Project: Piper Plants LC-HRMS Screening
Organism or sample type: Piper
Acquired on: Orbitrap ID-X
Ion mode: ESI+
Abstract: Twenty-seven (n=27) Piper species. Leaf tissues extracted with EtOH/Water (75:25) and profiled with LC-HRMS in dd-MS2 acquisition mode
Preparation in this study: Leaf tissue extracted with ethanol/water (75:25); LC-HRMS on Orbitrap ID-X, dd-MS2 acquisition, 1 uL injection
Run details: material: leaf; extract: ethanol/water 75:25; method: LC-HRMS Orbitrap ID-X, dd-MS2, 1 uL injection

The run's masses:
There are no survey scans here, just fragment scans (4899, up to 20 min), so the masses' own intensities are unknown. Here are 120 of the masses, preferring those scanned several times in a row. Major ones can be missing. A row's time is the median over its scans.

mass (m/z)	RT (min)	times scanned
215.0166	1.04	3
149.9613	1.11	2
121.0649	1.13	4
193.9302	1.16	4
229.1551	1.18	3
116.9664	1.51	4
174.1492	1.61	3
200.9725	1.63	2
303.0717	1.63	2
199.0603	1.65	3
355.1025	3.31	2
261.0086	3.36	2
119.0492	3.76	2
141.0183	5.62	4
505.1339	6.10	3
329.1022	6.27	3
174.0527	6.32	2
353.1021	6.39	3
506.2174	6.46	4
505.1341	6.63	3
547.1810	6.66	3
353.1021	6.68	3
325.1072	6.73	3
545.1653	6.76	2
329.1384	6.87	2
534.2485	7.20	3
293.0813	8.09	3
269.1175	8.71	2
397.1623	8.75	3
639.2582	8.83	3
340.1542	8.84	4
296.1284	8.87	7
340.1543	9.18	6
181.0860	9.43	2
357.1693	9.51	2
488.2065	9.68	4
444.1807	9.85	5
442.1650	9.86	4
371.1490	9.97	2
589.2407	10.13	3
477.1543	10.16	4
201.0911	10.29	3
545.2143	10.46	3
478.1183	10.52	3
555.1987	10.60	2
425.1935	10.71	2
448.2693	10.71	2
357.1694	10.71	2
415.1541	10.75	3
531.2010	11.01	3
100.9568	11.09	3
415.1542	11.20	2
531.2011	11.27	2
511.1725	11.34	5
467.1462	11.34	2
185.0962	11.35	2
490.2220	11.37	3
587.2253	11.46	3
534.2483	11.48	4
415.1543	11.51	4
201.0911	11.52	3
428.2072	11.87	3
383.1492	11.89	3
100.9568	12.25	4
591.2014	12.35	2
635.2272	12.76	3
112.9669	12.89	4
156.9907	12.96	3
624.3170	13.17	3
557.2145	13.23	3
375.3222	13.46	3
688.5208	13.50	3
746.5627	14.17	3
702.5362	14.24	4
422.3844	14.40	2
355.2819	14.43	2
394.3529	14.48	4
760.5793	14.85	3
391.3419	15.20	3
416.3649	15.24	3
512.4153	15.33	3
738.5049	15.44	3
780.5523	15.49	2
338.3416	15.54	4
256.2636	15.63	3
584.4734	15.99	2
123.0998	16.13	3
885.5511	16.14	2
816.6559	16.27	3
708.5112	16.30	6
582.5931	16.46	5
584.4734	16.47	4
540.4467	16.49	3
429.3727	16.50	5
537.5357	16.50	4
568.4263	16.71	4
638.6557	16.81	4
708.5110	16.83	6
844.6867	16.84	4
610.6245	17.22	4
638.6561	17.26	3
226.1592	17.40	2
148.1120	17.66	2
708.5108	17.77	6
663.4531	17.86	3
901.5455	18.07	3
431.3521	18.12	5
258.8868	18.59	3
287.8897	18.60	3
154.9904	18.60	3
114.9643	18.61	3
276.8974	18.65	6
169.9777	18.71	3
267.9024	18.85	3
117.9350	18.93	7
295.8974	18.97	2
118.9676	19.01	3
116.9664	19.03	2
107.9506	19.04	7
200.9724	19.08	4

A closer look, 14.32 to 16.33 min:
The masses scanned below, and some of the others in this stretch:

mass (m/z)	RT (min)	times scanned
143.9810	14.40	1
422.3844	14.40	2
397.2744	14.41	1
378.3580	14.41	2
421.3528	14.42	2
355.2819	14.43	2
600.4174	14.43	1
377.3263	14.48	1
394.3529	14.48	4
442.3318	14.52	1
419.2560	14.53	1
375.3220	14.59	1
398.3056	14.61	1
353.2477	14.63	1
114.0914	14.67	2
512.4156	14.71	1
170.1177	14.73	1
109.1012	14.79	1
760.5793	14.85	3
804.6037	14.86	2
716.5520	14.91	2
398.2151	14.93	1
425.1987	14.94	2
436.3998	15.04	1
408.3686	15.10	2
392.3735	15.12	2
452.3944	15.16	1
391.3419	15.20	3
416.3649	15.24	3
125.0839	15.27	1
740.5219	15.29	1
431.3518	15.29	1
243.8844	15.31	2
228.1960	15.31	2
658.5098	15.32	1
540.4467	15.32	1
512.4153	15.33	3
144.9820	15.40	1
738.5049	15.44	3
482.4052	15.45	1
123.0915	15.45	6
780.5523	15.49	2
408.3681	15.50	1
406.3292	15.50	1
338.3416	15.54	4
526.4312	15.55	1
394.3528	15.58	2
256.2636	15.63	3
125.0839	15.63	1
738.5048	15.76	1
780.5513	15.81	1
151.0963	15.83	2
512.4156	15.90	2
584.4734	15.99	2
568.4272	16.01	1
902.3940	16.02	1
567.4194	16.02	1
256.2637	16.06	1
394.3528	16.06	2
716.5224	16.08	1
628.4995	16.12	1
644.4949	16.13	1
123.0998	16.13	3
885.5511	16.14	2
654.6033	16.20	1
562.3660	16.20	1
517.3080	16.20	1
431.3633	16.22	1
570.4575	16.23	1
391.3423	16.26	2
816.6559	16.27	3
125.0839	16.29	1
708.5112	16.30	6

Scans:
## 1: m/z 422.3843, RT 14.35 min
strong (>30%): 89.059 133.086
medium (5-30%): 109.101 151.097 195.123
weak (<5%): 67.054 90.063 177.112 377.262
Likely formula C23H48O5 ([M+NH4]+, ion C23H52NO5+). Confidence 0.94. Likely class: Organooxygen compounds.
Fragment ions:
67.054: C5H7+
109.101: C8H13+
151.097: C6H15O4+
195.123: C8H19O5+
Ranked candidates for C23H48O5 [M+NH4]+:
2-[2-[2-(2-pentadecoxyethoxy)ethoxy]ethoxy]ethanol, CCCCCCCCCCCCCCCOCCOCCOCCOCCO (0.52)
other (0.48)

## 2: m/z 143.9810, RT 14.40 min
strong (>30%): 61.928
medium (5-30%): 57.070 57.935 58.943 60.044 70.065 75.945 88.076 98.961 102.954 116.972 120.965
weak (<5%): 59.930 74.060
Reads as inorganic or metal-containing ion. Confidence 0.80.

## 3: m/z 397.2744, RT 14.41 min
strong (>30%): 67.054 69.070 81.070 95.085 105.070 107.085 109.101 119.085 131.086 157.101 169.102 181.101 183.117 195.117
Ion formula probably C26H37O3+. Confidence 0.77.
Fragment ions:
67.054: C5H7+
69.070: C5H9+
81.070: C6H9+
95.085: C7H11+
105.070: C8H9+
107.085: C8H11+
109.101: C8H13+
119.085: C9H11+
131.086: C10H11+
157.101: C12H13+
169.102: C13H13+
181.101: C14H13+
183.117: C14H15+
195.117: C15H15+

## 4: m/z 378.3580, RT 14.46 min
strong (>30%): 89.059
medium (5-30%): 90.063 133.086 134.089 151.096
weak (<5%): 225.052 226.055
Likely formula C21H44O4 ([M+NH4]+, ion C21H48NO4+). Confidence 0.97.
Fragment ions:
151.096: C6H15O4+
Ranked candidates for C21H44O4 [M+NH4]+:
2-[2-(2-pentadecoxyethoxy)ethoxy]ethanol, CCCCCCCCCCCCCCCOCCOCCOCCO (0.48)
other (0.52)

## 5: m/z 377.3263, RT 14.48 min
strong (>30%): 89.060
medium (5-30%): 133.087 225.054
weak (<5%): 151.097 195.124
Likely formula C21H44O5 ([M+H]+, ion C21H45O5+). Confidence 0.92. Likely class: Organooxygen compounds. This scan alone may not settle the call.
Ranked candidates for C21H44O5 [M+H]+:
2-[2-[2-(2-tridecoxyethoxy)ethoxy]ethoxy]ethanol, CCCCCCCCCCCCCOCCOCCOCCOCCO (0.42)
2-[2-[2-[2-(11-methyldodecoxy)ethoxy]ethoxy]ethoxy]ethanol, CC(C)CCCCCCCCCCOCCOCCOCCOCCO (0.03)
other (0.55)

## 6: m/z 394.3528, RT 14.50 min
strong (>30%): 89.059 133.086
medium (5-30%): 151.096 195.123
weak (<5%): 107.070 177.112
Appears at about the same time as scan 5, and together they fit one molecule, C21H44O5, as [M+H]+ there and [M+NH4]+ here. That would make the ion C21H48NO5+.
Fragment ions:
151.096: C6H15O4+
195.123: C8H19O5+
Ranked candidates for C21H44O5 [M+NH4]+:
2-[2-[2-(2-tridecoxyethoxy)ethoxy]ethoxy]ethanol, CCCCCCCCCCCCCOCCOCCOCCOCCO (0.13)
2-[2-[2-(2-tridecan-7-yloxyethoxy)ethoxy]ethoxy]ethanol, CCCCCCC(CCCCCC)OCCOCCOCCOCCO (0.06)
CCCCCCCCCCCC(C)OCCOCCOCCOCCO (in silico) (0.04)
other (0.77)

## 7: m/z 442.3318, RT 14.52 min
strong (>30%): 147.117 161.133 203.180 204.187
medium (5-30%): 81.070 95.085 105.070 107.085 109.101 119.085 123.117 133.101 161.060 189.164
Likely formula C28H40O3 ([M+NH4]+, ion C28H44NO3+). Confidence 0.85.
Fragment ions:
81.070: C6H9+
95.085: C7H11+
105.070: C8H9+
107.085: C8H11+
109.101: C8H13+
119.085: C9H11+
123.117: C9H15+
133.101: C10H13+
147.117: C11H15+
161.060: C10H9O2+
161.133: C12H17+
189.164: C14H21+
203.180: C15H23+
204.187: C15H24+•

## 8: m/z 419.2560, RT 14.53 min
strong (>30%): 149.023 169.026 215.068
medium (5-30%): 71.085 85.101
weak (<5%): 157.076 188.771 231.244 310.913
Ion formula probably C26H36NaO3+. This ion alone may not settle the call. Confidence 0.74.
Fragment ions:
71.085: C5H11+
85.101: C6H13+
149.023: C8H5O3+
169.026: C9H6NaO2+
215.068: C11H12NaO3+

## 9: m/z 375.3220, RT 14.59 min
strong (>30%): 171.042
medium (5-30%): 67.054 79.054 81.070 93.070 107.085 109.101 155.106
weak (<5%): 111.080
Small ions: 155.106 C9H15O2+, 109.101 C8H13+, 107.085 C8H11+, 93.070 C7H9+, 81.070 C6H9+, 79.054 C6H7+, 67.054 C5H7+. No formula scored well. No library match.

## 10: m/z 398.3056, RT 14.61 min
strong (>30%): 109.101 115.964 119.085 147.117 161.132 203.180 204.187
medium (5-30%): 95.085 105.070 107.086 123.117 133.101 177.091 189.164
The ion is C26H40NO2+. Confidence 0.93.
Fragment ions:
95.085: C7H11+
105.070: C8H9+
107.086: C8H11+
109.101: C8H13+
119.085: C9H11+
123.117: C9H15+
133.101: C10H13+
147.117: C11H15+
161.132: C12H17+
177.091: C11H13O2+
189.164: C14H21+
203.180: C15H23+
204.187: C15H24+•

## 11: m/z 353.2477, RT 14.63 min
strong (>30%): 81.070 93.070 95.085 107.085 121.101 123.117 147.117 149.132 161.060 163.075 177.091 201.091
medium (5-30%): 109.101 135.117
Ion formula probably C24H33O2+. Confidence 0.78.
Fragment ions:
81.070: C6H9+
93.070: C7H9+
95.085: C7H11+
107.085: C8H11+
109.101: C8H13+
121.101: C9H13+
123.117: C9H15+
135.117: C10H15+
147.117: C11H15+
149.132: C11H17+
161.060: C10H9O2+
163.075: C10H11O2+
177.091: C11H13O2+
201.091: C13H13O2+

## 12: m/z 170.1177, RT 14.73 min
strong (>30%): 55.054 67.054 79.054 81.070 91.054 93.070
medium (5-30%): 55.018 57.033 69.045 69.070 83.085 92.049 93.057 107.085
The ion is C9H16NO2+. Confidence 0.99.
Fragment ions:
55.018: C3H3O+
55.054: C4H7+
57.033: C3H5O+
67.054: C5H7+
69.070: C5H9+
79.054: C6H7+
81.070: C6H9+
83.085: C6H11+
91.054: C7H7+
92.049: C6H6N+
93.057: C6H7N+•
93.070: C7H9+
107.085: C8H11+

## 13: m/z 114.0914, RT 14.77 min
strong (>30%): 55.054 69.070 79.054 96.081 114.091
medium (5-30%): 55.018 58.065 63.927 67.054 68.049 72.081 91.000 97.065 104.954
The ion is C6H12NO+. Confidence 1.00.
Fragment ions:
55.018: C3H3O+
55.054: C4H7+
58.065: C3H8N+
67.054: C5H7+
68.049: C4H6N+
69.070: C5H9+
72.081: C4H10N+
79.054: C6H7+
96.081: C6H10N+
97.065: C6H9O+
114.091: C6H12NO+ precursor

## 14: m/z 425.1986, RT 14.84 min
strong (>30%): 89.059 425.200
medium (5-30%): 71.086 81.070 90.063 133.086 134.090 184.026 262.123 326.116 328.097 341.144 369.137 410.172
Small ions: 133.086 C6H13O3+, 89.059 C4H9O2+, 81.070 C6H9+, 71.086 C5H11+. No formula scored well. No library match.

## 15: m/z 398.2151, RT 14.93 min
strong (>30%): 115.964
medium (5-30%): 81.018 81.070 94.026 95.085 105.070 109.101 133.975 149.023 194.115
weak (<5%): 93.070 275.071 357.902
Small ions: 109.101 C8H13+, 105.070 C8H9+, 95.085 C7H11+, 81.070 C6H9+. No formula scored well. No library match.

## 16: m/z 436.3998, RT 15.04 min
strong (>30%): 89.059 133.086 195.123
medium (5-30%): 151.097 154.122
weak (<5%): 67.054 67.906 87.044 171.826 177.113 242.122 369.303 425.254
[M+NH4]+ of C24H50O5; a weak lead is 2-[2-[2-(2-hexadecoxyethoxy)ethoxy]ethoxy]ethanol, CCCCCCCCCCCCCCCCOCCOCCOCCOCCO or something close to it. Confidence 0.70.
Fragment ions:
87.044: C4H7O2+
151.097: C6H15O4+
154.122: C9H16NO+
195.123: C8H19O5+

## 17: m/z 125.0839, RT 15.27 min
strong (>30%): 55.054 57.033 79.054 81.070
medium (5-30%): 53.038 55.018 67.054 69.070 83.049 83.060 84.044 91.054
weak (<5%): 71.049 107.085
Small ions: 84.044 C4H6NO+, 83.060 C4H7N2+, 83.049 C5H7O+, 81.070 C6H9+, 79.054 C6H7+, 69.070 C5H9+, 67.054 C5H7+, 57.033 C3H5O+, 55.054 C4H7+, 55.018 C3H3O+, 53.038 C4H5+. No formula scored well. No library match.

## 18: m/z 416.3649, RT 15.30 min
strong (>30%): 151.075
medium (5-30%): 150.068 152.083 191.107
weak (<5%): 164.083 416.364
Small ions: 151.075 C9H11O2+. Tentative formulas, best first: C24H51NO2P+, score 0.14. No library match.

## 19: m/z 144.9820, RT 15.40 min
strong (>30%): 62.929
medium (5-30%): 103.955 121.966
Reads as inorganic or metal-containing ion. Confidence 0.80.

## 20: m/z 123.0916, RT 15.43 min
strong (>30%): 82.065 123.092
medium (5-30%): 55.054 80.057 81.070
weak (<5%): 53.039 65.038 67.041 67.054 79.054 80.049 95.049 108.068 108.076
Tentative formulas, best first: C7H11N2+, score 0.87. Top candidate: [M+H]+ of C7H10N2. If C7H11N2+: fragment formulas: 82.065 C5H8N+, 81.070 C6H9+, 80.049 C5H6N+, 79.054 C6H7+, 67.054 C5H7+, 65.038 C5H5+, 55.054 C4H7+, 53.039 C4H5+. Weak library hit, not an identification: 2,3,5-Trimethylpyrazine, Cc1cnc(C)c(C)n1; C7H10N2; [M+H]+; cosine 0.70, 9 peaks.

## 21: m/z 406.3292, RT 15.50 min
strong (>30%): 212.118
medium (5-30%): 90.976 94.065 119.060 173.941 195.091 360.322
Ion formula probably C23H45NNaO3+. This ion alone may not settle the call.

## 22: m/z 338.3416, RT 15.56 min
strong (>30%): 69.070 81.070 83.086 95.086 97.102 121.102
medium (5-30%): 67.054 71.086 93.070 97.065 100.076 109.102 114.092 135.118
Probably FA 22:1 amide, C22H43NO, as [M+H]+. Confidence 0.83.
Fragment ions:
67.054: C5H7+
69.070: C5H9+
71.086: C5H11+
81.070: C6H9+
83.086: C6H11+
93.070: C7H9+
95.086: C7H11+
97.065: C6H9O+
97.102: C7H13+
100.076: C5H10NO+
109.102: C8H13+
114.092: C6H12NO+
121.102: C9H13+
135.118: C10H15+

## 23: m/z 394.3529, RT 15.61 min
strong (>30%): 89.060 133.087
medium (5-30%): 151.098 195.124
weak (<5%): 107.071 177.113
Small ions: 151.098 C7H11N4+, 89.060 C4H9O2+. No formula scored well. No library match.

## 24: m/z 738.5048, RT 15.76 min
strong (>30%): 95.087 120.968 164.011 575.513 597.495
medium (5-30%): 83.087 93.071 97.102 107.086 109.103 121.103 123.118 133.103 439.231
Likely formula C39H74NO8P ([M+Na]+, ion C39H74NNaO8P+).

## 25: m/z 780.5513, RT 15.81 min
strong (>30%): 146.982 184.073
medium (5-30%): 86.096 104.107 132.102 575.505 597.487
Probably PC 36:5, C44H78NO8P, as [M+H]+. Confidence 0.80.
Fragment ions:
86.096: C5H12N+
104.107: C5H14NO+
132.102: C6H14NO2+
184.073: C5H15NO4P+

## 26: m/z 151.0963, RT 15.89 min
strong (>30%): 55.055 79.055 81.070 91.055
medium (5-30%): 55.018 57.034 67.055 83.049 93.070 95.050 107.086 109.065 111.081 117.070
Likely formula C6H14O4 ([M+H]+, ion C6H15O4+). Confidence 0.75.
Fragment ions:
55.018: C3H3O+
55.055: C4H7+
57.034: C3H5O+
67.055: C5H7+
79.055: C6H7+
83.049: C5H7O+

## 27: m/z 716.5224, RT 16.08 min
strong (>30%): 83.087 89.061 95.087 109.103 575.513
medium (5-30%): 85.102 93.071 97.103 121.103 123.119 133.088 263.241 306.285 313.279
The ion is C39H75NO8P+.

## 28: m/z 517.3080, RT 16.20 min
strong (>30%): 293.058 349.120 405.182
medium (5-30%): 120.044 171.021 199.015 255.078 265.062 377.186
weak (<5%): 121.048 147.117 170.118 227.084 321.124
Tentative formulas, best first: C30H46O5P+, score 0.37. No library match.

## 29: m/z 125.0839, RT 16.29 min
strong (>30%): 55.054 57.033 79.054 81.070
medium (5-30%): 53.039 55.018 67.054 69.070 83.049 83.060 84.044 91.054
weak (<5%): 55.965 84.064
Small ions: 84.044 C4H6NO+, 83.060 C4H7N2+, 83.049 C5H7O+, 81.070 C6H9+, 79.054 C6H7+, 69.070 C5H9+, 67.054 C5H7+, 57.033 C3H5O+, 55.054 C4H7+, 55.018 C3H3O+, 53.039 C4H5+. No formula scored well. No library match.

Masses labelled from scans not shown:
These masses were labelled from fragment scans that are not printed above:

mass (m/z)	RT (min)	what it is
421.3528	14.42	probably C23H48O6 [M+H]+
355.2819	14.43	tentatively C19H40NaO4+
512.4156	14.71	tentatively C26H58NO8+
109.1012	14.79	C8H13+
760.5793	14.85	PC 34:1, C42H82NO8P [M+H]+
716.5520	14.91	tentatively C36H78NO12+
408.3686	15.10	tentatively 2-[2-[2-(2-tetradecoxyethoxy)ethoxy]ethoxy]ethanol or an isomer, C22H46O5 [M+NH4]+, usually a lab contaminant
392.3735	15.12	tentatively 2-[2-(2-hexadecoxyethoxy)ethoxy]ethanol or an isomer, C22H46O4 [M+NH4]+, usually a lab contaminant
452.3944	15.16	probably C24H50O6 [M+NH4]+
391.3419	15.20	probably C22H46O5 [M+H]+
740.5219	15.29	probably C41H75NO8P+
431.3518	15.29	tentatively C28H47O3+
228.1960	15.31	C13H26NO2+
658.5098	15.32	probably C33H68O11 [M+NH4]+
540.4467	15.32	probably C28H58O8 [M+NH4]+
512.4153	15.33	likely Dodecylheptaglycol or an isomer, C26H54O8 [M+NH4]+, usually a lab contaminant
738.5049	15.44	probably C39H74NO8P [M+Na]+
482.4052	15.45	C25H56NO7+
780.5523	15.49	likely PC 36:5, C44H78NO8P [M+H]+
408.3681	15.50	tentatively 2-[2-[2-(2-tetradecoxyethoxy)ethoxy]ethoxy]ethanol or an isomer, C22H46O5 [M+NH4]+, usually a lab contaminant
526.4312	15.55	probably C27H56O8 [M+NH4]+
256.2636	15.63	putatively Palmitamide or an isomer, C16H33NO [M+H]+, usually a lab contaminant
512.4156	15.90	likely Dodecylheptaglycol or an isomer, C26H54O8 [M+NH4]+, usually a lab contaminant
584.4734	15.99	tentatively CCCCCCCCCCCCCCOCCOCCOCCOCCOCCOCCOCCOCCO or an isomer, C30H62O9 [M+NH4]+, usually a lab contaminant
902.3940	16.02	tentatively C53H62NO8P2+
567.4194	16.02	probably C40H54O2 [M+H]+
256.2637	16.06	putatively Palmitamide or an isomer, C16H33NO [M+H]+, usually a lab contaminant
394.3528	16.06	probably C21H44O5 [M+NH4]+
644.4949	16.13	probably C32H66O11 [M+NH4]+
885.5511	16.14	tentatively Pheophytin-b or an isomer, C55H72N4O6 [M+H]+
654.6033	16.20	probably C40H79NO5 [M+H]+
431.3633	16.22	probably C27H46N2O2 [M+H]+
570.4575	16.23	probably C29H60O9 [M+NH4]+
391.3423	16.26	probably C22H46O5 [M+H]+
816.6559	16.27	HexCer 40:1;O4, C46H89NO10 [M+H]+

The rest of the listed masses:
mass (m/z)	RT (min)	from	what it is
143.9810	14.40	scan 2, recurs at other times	probably an inorganic or metal-containing ion (perhaps background, or a peak's tail)
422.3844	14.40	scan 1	probably C23H48O5 [M+NH4]+
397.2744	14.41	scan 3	tentatively C26H37O3+
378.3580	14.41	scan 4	probably C21H44O4 [M+NH4]+
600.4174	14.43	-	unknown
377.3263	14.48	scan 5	probably C21H44O5 [M+H]+
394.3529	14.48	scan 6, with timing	probably [M+NH4]+ of the molecule that gives 377.3263 (C21H44O5)
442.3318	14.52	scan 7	probably C28H40O3 [M+NH4]+
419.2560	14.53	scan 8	tentatively C26H36NaO3+
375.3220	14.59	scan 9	unknown
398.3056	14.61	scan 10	C26H40NO2+
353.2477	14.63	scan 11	tentatively C24H33O2+
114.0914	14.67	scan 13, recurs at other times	C6H12NO+ (perhaps background, or a peak's tail)
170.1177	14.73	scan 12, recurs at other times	C9H16NO2+ (perhaps background, or a peak's tail)
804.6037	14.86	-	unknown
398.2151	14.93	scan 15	unknown
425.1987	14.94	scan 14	unknown
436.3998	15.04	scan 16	tentatively 2-[2-[2-(2-hexadecoxyethoxy)ethoxy]ethoxy]ethanol or an isomer, C24H50O5 [M+NH4]+, usually a lab contaminant
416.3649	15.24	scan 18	unknown
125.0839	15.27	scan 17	unknown
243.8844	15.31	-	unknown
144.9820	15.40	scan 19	probably an inorganic or metal-containing ion
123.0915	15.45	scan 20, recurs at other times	unknown (perhaps background, or a peak's tail)
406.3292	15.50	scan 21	tentatively C23H45NNaO3+
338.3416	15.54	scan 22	likely FA 22:1 amide, C22H43NO [M+H]+, usually a lab contaminant
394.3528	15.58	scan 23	unknown
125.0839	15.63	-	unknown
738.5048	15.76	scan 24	probably C39H74NO8P [M+Na]+
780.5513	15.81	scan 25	likely PC 36:5, C44H78NO8P [M+H]+
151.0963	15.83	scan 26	probably C6H14O4 [M+H]+
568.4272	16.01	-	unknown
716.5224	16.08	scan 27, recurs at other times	probably C39H75NO8P+ (perhaps background, or a peak's tail)
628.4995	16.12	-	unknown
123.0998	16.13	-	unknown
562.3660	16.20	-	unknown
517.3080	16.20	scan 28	unknown
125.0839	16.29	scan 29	unknown
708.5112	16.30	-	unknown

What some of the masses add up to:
- At 14.48 min, 2 masses probably come from one molecule, C21H44O5: 377.3263 [M+H]+ and 394.3529 [M+NH4]+.